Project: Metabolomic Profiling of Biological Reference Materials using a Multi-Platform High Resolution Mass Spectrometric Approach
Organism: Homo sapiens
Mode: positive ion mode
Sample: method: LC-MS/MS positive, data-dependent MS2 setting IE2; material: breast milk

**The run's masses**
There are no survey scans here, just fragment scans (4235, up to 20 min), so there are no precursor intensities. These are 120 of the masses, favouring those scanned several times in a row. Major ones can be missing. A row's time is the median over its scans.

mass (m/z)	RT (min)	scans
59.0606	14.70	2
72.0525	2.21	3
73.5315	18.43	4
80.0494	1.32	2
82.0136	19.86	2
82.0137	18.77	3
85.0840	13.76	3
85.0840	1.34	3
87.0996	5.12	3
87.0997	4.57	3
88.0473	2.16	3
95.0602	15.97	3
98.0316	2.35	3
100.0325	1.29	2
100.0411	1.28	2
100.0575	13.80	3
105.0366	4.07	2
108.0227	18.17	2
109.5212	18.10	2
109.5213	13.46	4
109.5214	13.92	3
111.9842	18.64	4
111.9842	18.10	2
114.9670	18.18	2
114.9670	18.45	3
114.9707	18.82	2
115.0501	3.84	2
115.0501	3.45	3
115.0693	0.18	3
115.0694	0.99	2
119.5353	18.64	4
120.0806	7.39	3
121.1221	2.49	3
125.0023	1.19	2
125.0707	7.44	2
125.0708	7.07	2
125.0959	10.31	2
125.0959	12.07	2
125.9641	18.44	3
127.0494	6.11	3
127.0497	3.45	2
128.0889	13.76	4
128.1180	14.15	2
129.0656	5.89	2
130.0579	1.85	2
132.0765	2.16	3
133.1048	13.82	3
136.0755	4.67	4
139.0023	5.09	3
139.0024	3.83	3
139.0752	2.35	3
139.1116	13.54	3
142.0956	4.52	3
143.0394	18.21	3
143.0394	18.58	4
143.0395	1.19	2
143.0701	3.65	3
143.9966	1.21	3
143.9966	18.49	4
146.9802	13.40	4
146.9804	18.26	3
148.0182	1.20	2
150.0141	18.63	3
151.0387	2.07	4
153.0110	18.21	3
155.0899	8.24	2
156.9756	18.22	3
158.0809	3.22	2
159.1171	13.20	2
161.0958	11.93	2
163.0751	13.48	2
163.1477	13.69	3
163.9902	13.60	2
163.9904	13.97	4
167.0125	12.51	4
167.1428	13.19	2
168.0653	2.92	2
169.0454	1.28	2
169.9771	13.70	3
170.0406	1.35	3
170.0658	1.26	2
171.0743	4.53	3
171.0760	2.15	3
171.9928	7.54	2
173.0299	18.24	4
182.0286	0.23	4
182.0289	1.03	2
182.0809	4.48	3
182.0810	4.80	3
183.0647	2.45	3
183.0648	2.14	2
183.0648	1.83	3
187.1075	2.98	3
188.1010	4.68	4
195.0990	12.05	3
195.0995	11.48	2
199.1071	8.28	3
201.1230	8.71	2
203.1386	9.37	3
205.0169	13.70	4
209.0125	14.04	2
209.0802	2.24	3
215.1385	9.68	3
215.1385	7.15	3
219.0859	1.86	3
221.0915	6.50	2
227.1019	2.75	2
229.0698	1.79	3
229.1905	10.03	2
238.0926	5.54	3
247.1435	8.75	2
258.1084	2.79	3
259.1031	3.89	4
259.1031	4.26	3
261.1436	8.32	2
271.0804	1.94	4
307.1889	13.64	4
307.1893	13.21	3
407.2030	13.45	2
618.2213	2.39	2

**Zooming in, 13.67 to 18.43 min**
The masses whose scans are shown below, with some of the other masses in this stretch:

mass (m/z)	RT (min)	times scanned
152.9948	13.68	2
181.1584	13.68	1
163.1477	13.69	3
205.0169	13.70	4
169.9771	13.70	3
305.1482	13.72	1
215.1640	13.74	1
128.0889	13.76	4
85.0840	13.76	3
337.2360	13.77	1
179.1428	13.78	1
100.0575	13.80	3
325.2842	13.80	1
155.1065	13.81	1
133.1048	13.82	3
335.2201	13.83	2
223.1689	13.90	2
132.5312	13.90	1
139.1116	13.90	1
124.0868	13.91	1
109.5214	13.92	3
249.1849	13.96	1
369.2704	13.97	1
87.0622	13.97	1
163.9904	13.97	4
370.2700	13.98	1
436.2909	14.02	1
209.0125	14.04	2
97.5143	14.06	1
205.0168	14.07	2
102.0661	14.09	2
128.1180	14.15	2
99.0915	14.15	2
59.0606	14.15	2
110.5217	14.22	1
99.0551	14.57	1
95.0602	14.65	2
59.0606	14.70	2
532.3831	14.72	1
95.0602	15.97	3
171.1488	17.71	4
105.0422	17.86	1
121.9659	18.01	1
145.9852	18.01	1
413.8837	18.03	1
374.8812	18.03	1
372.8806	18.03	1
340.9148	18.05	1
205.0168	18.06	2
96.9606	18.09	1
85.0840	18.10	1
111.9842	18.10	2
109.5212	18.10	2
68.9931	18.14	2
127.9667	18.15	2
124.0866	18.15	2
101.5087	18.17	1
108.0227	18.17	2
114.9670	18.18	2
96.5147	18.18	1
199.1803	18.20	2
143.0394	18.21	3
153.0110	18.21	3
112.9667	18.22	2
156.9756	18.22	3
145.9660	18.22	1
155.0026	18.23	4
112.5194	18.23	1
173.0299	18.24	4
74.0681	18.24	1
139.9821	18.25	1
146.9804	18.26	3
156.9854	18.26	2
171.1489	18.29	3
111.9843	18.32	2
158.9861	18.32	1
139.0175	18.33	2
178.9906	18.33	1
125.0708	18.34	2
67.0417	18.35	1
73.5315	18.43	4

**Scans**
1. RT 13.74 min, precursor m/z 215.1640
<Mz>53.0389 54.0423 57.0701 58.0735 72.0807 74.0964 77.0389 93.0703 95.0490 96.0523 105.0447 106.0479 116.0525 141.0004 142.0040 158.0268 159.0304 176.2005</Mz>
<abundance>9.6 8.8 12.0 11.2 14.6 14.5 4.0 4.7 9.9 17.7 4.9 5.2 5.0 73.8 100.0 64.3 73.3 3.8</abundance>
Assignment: Ion formula probably C12H23O3+. Another ion of the same compound would help confirm this. Some main peaks are unassigned, so the spectrum may be mixed.

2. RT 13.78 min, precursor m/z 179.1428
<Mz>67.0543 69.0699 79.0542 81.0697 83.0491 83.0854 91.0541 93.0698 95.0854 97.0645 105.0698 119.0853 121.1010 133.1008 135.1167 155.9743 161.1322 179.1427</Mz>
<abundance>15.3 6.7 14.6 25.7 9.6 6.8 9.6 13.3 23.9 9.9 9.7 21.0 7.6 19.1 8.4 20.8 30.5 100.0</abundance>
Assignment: Ion formula C12H19O+; adduct and structure open.
Assigned peaks: 179.1427: precursor | 161.1322: C12H17+ loss of H2O | 135.1167: C10H15+ loss of C2H4O | 133.1008: C10H13+ loss of C2H6O | 121.1010: C9H13+ loss of C3H6O | 119.0853: C9H11+ loss of C3H8O | 105.0698: C8H9+ loss of C4H10O | 97.0645: C6H9O+ loss of C6H10 | 95.0854: C7H11+ loss of C5H8O | 93.0698: C7H9+ loss of C5H10O | 91.0541: C7H7+ loss of C5H12O | 83.0854: C6H11+ loss of C6H8O | 83.0491: C5H7O+ loss of C7H12 | 81.0697: C6H9+ loss of C6H10O | 79.0542: C6H7+ loss of C6H12O | 69.0699: C5H9+ loss of C7H10O | 67.0543: C5H7+ loss of C7H12O

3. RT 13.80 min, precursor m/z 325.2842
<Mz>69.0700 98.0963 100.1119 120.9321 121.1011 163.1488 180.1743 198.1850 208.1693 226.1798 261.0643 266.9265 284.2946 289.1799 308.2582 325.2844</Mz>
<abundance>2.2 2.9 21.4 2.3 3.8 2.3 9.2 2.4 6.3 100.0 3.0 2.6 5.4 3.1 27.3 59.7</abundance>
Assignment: Ion formula C19H37N2O2+; adduct and structure open.
Assigned peaks: 325.2844: precursor | 308.2582: C19H34NO2+ loss of NH3 | 226.1798: C13H24NO2+ loss of C6H13N | 208.1693: C13H22NO+ loss of C6H15NO | 180.1743: C12H22N+ loss of C7H15NO2 | 100.1119: C6H14N+

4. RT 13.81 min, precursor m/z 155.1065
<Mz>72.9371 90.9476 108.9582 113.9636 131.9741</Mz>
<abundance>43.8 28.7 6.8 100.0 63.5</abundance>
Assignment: Ion formula probably C9H15O2+. This spectrum alone may not be enough to confirm it. Some main peaks are unassigned, so the spectrum may be mixed.

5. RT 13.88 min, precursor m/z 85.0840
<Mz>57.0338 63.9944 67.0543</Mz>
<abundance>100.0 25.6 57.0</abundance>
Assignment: Ion formula C5H10N+; adduct and structure open. What was isolated is the M+1 isotope of that ion.

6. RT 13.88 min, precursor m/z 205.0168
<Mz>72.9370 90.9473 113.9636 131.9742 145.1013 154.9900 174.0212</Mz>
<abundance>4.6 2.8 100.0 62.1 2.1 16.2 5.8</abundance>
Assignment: Likely inorganic or metal-containing ion.

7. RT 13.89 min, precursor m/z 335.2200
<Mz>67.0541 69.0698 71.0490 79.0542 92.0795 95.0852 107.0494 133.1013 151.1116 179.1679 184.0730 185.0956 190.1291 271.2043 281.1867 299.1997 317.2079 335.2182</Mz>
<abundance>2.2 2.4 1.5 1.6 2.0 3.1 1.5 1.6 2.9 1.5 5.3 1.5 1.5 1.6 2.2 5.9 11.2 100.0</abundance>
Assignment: Precursor loses 2 H2O to 299.1997, CH2O2 + H2O to 271.2043. Small ions: 151.1116 C10H15O+, 133.1013 C10H13+, 107.0494 C7H7O+, 95.0852 C7H11+, 79.0542 C6H7+, 71.0490 C4H7O+, 69.0698 C5H9+, 67.0541 C5H7+.

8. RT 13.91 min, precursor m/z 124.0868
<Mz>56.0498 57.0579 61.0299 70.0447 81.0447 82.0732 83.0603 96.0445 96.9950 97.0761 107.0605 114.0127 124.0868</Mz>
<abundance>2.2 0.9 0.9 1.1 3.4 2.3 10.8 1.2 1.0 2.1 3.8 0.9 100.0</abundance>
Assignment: Ion formula C6H10N3+; adduct and structure open.
Assigned peaks: 124.0868: precursor | 107.0605: C6H7N2+ loss of NH3 | 97.0761: C5H9N2+ loss of HCN | 83.0603: C4H7N2+ loss of C2H3N | 81.0447: C4H5N2+ loss of C2H5N | 56.0498: C3H6N+ loss of C3H4N2

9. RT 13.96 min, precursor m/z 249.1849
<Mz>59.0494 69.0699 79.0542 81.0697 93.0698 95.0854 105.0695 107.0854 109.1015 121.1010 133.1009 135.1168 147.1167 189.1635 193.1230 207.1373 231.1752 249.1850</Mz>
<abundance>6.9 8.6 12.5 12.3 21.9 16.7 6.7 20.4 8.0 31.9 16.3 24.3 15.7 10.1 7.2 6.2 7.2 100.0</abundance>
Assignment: Ion formula C16H25O2+; adduct and structure open.
Assigned peaks: 249.1850: precursor | 207.1373: C13H19O2+ loss of C3H6 | 193.1230: C12H17O2+ loss of C4H8 | 189.1635: C14H21+ loss of C2H4O2 | 147.1167: C11H15+ loss of C5H10O2 | 135.1168: C10H15+ loss of C6H10O2 | 133.1009: C10H13+ loss of C6H12O2 | 121.1010: C9H13+ loss of C7H12O2 | 109.1015: C8H13+ loss of C8H12O2 | 107.0854: C8H11+ loss of C8H14O2 | 105.0695: C8H9+ loss of C8H16O2 | 95.0854: C7H11+ loss of C9H14O2 | 93.0698: C7H9+ loss of C9H16O2 | 81.0697: C6H9+ loss of C10H16O2 | 79.0542: C6H7+ loss of C10H18O2 | 69.0699: C5H9+ loss of C11H16O2 | 59.0494: C3H7O+ loss of C13H18O

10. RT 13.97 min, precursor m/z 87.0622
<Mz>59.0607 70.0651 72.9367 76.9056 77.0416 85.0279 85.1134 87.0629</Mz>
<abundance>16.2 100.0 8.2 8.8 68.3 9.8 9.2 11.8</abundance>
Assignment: No confident match or formula.

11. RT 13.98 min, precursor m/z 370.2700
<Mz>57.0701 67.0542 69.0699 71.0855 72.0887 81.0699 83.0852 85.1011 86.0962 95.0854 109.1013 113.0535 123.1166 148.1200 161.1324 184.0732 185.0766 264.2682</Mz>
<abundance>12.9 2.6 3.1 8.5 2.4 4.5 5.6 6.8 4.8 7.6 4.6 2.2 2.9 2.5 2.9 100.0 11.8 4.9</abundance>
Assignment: Small ions: 95.0854 C7H11+, 85.1011 C6H13+, 83.0852 C6H11+, 71.0855 C5H11+, 57.0701 C4H9+.

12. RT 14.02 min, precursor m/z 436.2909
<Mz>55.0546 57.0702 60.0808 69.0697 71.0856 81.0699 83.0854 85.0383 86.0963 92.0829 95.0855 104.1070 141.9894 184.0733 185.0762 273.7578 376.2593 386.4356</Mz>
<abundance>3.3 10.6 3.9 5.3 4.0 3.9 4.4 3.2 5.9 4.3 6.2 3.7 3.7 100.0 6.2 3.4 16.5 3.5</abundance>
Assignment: Small ions: 95.0855 C7H11+, 86.0963 C5H12N+, 69.0697 C5H9+, 57.0702 C4H9+.

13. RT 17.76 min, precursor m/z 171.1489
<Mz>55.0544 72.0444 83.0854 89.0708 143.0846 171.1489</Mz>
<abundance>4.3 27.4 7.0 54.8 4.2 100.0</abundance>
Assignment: C9H19N2O+; most likely C9H18N2O as [M+H]+. No structure assigned.
Candidates for C9H18N2O [M+H]+, with the chance of each: 3-Cyclohexyl-1,1-dimethylurea, CN(C)C(=O)NC1CCCCC1: 28% | not listed: 72%
Assigned peaks: 171.1489: precursor | 89.0708: C3H9N2O+ loss of C6H10 | 83.0854: C6H11+ loss of C3H8N2O | 72.0444: C3H6NO+ loss of C6H13N | 55.0544: C4H7+ loss of C5H12N2O

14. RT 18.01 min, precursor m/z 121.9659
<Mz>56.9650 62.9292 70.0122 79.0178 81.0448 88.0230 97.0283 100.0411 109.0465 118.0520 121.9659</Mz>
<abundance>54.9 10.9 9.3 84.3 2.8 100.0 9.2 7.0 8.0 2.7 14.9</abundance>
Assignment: Unassigned.

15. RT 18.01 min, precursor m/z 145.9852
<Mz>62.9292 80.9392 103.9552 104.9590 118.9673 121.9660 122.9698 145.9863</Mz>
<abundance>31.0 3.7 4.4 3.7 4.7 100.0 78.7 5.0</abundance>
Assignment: Likely inorganic or metal-containing ion.

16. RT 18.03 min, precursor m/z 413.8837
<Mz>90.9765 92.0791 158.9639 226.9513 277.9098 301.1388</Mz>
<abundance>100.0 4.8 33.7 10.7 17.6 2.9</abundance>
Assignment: Likely inorganic or metal-containing ion.

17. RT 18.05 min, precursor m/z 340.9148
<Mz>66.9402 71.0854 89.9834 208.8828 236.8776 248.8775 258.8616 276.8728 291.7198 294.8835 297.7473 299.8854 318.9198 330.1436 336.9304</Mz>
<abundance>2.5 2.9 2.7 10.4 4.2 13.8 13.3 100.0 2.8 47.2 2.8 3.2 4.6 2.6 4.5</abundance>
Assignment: Likely inorganic or metal-containing ion.

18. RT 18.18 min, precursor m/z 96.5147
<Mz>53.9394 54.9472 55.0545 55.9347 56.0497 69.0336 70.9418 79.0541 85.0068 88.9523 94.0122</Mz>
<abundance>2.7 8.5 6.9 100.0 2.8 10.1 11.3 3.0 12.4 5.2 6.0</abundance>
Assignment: No confident match or formula.

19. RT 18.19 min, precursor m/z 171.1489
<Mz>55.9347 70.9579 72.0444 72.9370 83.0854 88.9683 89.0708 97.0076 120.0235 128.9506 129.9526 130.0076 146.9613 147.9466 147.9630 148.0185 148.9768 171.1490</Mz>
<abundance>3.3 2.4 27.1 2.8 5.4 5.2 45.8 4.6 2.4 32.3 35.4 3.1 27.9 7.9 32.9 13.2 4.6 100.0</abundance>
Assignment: [M+H]+ of C9H18N2O; a weak lead is 3-Cyclohexyl-1,1-dimethylurea, CN(C)C(=O)NC1CCCCC1 or something close to it.

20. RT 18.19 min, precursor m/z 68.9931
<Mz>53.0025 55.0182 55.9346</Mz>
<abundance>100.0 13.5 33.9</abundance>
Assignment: Likely inorganic or metal-containing ion. This scan alone may not settle the call.

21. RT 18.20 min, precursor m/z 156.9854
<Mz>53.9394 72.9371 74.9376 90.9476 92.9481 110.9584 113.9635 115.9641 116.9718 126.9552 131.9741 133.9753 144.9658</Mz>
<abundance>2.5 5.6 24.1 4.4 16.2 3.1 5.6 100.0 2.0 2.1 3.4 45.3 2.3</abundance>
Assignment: Likely inorganic or metal-containing ion.

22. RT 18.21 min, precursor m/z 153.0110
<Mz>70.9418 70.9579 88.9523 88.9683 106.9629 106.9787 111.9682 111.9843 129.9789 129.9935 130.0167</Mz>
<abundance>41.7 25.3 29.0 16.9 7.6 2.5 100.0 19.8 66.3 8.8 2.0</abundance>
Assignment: Likely inorganic or metal-containing ion.

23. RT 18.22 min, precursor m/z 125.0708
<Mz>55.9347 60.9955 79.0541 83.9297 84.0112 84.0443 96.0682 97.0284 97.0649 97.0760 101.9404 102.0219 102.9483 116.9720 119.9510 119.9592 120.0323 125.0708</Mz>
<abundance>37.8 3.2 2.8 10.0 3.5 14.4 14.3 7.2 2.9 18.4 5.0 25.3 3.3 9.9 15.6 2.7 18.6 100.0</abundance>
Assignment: Ion formula C6H9N2O+; adduct and structure open.

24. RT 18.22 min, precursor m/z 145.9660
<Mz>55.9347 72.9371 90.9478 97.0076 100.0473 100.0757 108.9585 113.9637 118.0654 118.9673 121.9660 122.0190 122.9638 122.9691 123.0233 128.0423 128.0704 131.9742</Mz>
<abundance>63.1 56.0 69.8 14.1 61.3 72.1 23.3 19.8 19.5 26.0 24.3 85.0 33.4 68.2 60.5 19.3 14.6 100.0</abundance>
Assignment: No annotation.

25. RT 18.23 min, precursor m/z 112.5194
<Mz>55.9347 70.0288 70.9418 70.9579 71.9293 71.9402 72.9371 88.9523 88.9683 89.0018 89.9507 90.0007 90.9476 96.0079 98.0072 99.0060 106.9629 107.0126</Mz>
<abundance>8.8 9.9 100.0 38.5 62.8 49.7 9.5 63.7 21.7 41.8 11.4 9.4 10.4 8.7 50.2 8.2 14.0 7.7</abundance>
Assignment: No confident match or formula.

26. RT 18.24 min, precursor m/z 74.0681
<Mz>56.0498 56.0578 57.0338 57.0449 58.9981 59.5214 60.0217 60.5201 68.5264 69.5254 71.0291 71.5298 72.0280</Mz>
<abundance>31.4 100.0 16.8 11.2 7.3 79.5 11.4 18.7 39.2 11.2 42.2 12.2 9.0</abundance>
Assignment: Ion formula C4H9O+; adduct and structure open. What was isolated is the M+1 isotope of that ion.

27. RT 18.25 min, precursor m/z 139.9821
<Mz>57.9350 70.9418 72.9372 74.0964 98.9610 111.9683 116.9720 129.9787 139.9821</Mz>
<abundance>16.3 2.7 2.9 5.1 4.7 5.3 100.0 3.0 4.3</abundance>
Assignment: Likely inorganic or metal-containing ion.

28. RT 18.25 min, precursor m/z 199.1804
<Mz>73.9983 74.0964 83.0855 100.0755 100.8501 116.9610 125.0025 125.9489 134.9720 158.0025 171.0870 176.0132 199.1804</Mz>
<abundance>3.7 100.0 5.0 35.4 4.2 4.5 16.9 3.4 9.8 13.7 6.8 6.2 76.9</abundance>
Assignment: C11H23N2O+; most likely C11H22N2O as [M+H]+. No structure assigned. Class: Organic carbonic acids and derivatives.
Candidates for C11H22N2O [M+H]+, with the chance of each: 3-cyclohexyl-1,1-diethylurea, CCN(CC)C(=O)NC1CCCCC1: 51% | not listed: 49%
Assigned peaks: 199.1804: precursor | 100.0755: C5H10NO+ loss of C6H13N | 83.0855: C6H11+ loss of C5H12N2O | 74.0964: C4H12N+ loss of C7H11NO

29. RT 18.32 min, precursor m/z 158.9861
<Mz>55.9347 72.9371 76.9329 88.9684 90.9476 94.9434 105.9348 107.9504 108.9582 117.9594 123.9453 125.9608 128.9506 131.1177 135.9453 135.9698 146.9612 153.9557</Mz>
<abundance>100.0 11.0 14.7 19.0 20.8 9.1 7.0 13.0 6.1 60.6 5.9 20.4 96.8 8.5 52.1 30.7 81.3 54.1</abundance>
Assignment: Likely inorganic or metal-containing ion.

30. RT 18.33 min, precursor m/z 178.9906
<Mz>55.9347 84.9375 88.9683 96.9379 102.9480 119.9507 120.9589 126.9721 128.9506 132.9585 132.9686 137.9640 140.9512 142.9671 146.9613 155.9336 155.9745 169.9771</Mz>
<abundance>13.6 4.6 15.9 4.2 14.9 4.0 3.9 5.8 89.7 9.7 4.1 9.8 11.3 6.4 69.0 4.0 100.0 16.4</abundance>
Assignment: Likely inorganic or metal-containing ion.

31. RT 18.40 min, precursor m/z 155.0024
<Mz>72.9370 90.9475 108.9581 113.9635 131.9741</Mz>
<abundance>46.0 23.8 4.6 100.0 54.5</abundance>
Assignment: Likely inorganic or metal-containing ion.

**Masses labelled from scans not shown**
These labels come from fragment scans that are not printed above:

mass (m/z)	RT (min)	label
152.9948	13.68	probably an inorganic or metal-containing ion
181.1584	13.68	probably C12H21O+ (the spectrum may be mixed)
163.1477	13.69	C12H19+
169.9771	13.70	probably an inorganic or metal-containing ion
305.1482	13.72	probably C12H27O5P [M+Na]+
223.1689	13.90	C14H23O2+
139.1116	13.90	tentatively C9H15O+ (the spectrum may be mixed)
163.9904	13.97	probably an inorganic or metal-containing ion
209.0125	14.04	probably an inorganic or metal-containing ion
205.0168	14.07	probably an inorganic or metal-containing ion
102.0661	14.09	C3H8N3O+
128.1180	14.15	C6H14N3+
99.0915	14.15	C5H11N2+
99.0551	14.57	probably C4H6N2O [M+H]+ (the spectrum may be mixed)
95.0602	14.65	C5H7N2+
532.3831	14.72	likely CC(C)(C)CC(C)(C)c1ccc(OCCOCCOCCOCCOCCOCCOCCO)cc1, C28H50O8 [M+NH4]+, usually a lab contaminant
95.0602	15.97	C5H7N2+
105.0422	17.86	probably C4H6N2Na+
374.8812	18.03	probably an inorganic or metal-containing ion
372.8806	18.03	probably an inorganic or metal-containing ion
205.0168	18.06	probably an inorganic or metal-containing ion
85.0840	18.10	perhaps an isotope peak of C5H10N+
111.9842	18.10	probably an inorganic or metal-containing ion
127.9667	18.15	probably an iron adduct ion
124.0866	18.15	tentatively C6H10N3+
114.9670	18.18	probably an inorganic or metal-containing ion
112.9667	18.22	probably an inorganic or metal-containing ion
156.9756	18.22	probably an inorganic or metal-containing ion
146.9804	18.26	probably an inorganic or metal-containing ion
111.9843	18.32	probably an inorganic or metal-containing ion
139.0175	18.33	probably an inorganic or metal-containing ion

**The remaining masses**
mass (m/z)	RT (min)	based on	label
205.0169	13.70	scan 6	probably an inorganic or metal-containing ion
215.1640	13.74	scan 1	tentatively C12H23O3+ (the spectrum may be mixed)
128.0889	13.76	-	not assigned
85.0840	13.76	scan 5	perhaps an isotope peak of C5H10N+
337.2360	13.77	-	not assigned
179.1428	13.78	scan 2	C12H19O+
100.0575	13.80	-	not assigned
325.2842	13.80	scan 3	C19H37N2O2+
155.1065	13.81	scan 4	tentatively C9H15O2+ (the spectrum may be mixed)
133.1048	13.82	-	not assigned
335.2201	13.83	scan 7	not assigned
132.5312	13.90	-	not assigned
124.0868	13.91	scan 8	C6H10N3+
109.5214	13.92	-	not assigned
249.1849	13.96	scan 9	C16H25O2+
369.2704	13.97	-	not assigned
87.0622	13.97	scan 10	not assigned
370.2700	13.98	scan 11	not assigned
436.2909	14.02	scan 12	not assigned
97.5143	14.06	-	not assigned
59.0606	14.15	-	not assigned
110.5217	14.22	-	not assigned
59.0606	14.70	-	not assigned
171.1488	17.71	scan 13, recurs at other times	probably C9H18N2O [M+H]+ (perhaps background, or a peak's tail)
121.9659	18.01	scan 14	not assigned
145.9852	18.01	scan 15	probably an inorganic or metal-containing ion
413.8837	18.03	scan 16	probably an inorganic or metal-containing ion
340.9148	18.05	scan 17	probably an inorganic or metal-containing ion
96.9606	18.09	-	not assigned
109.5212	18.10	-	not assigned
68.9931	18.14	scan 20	probably an inorganic or metal-containing ion
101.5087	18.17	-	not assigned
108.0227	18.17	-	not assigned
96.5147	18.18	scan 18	not assigned
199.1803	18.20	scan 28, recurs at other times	probably C11H22N2O [M+H]+ (perhaps background, or a peak's tail)
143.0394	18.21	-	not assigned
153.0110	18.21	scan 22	probably an inorganic or metal-containing ion
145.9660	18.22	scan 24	not assigned
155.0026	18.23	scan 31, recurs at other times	probably an inorganic or metal-containing ion (perhaps background, or a peak's tail)
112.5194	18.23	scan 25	not assigned
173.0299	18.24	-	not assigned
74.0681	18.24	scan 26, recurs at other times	perhaps an isotope peak of C4H9O+ (perhaps background, or a peak's tail)
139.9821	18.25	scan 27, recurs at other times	probably an inorganic or metal-containing ion (perhaps background, or a peak's tail)
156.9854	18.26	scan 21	probably an inorganic or metal-containing ion
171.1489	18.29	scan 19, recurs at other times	tentatively 3-Cyclohexyl-1,1-dimethylurea or an isomer, C9H18N2O [M+H]+ (perhaps background, or a peak's tail)
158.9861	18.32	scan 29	probably an inorganic or metal-containing ion
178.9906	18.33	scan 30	probably an inorganic or metal-containing ion
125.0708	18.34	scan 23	probably C6H9N2O+
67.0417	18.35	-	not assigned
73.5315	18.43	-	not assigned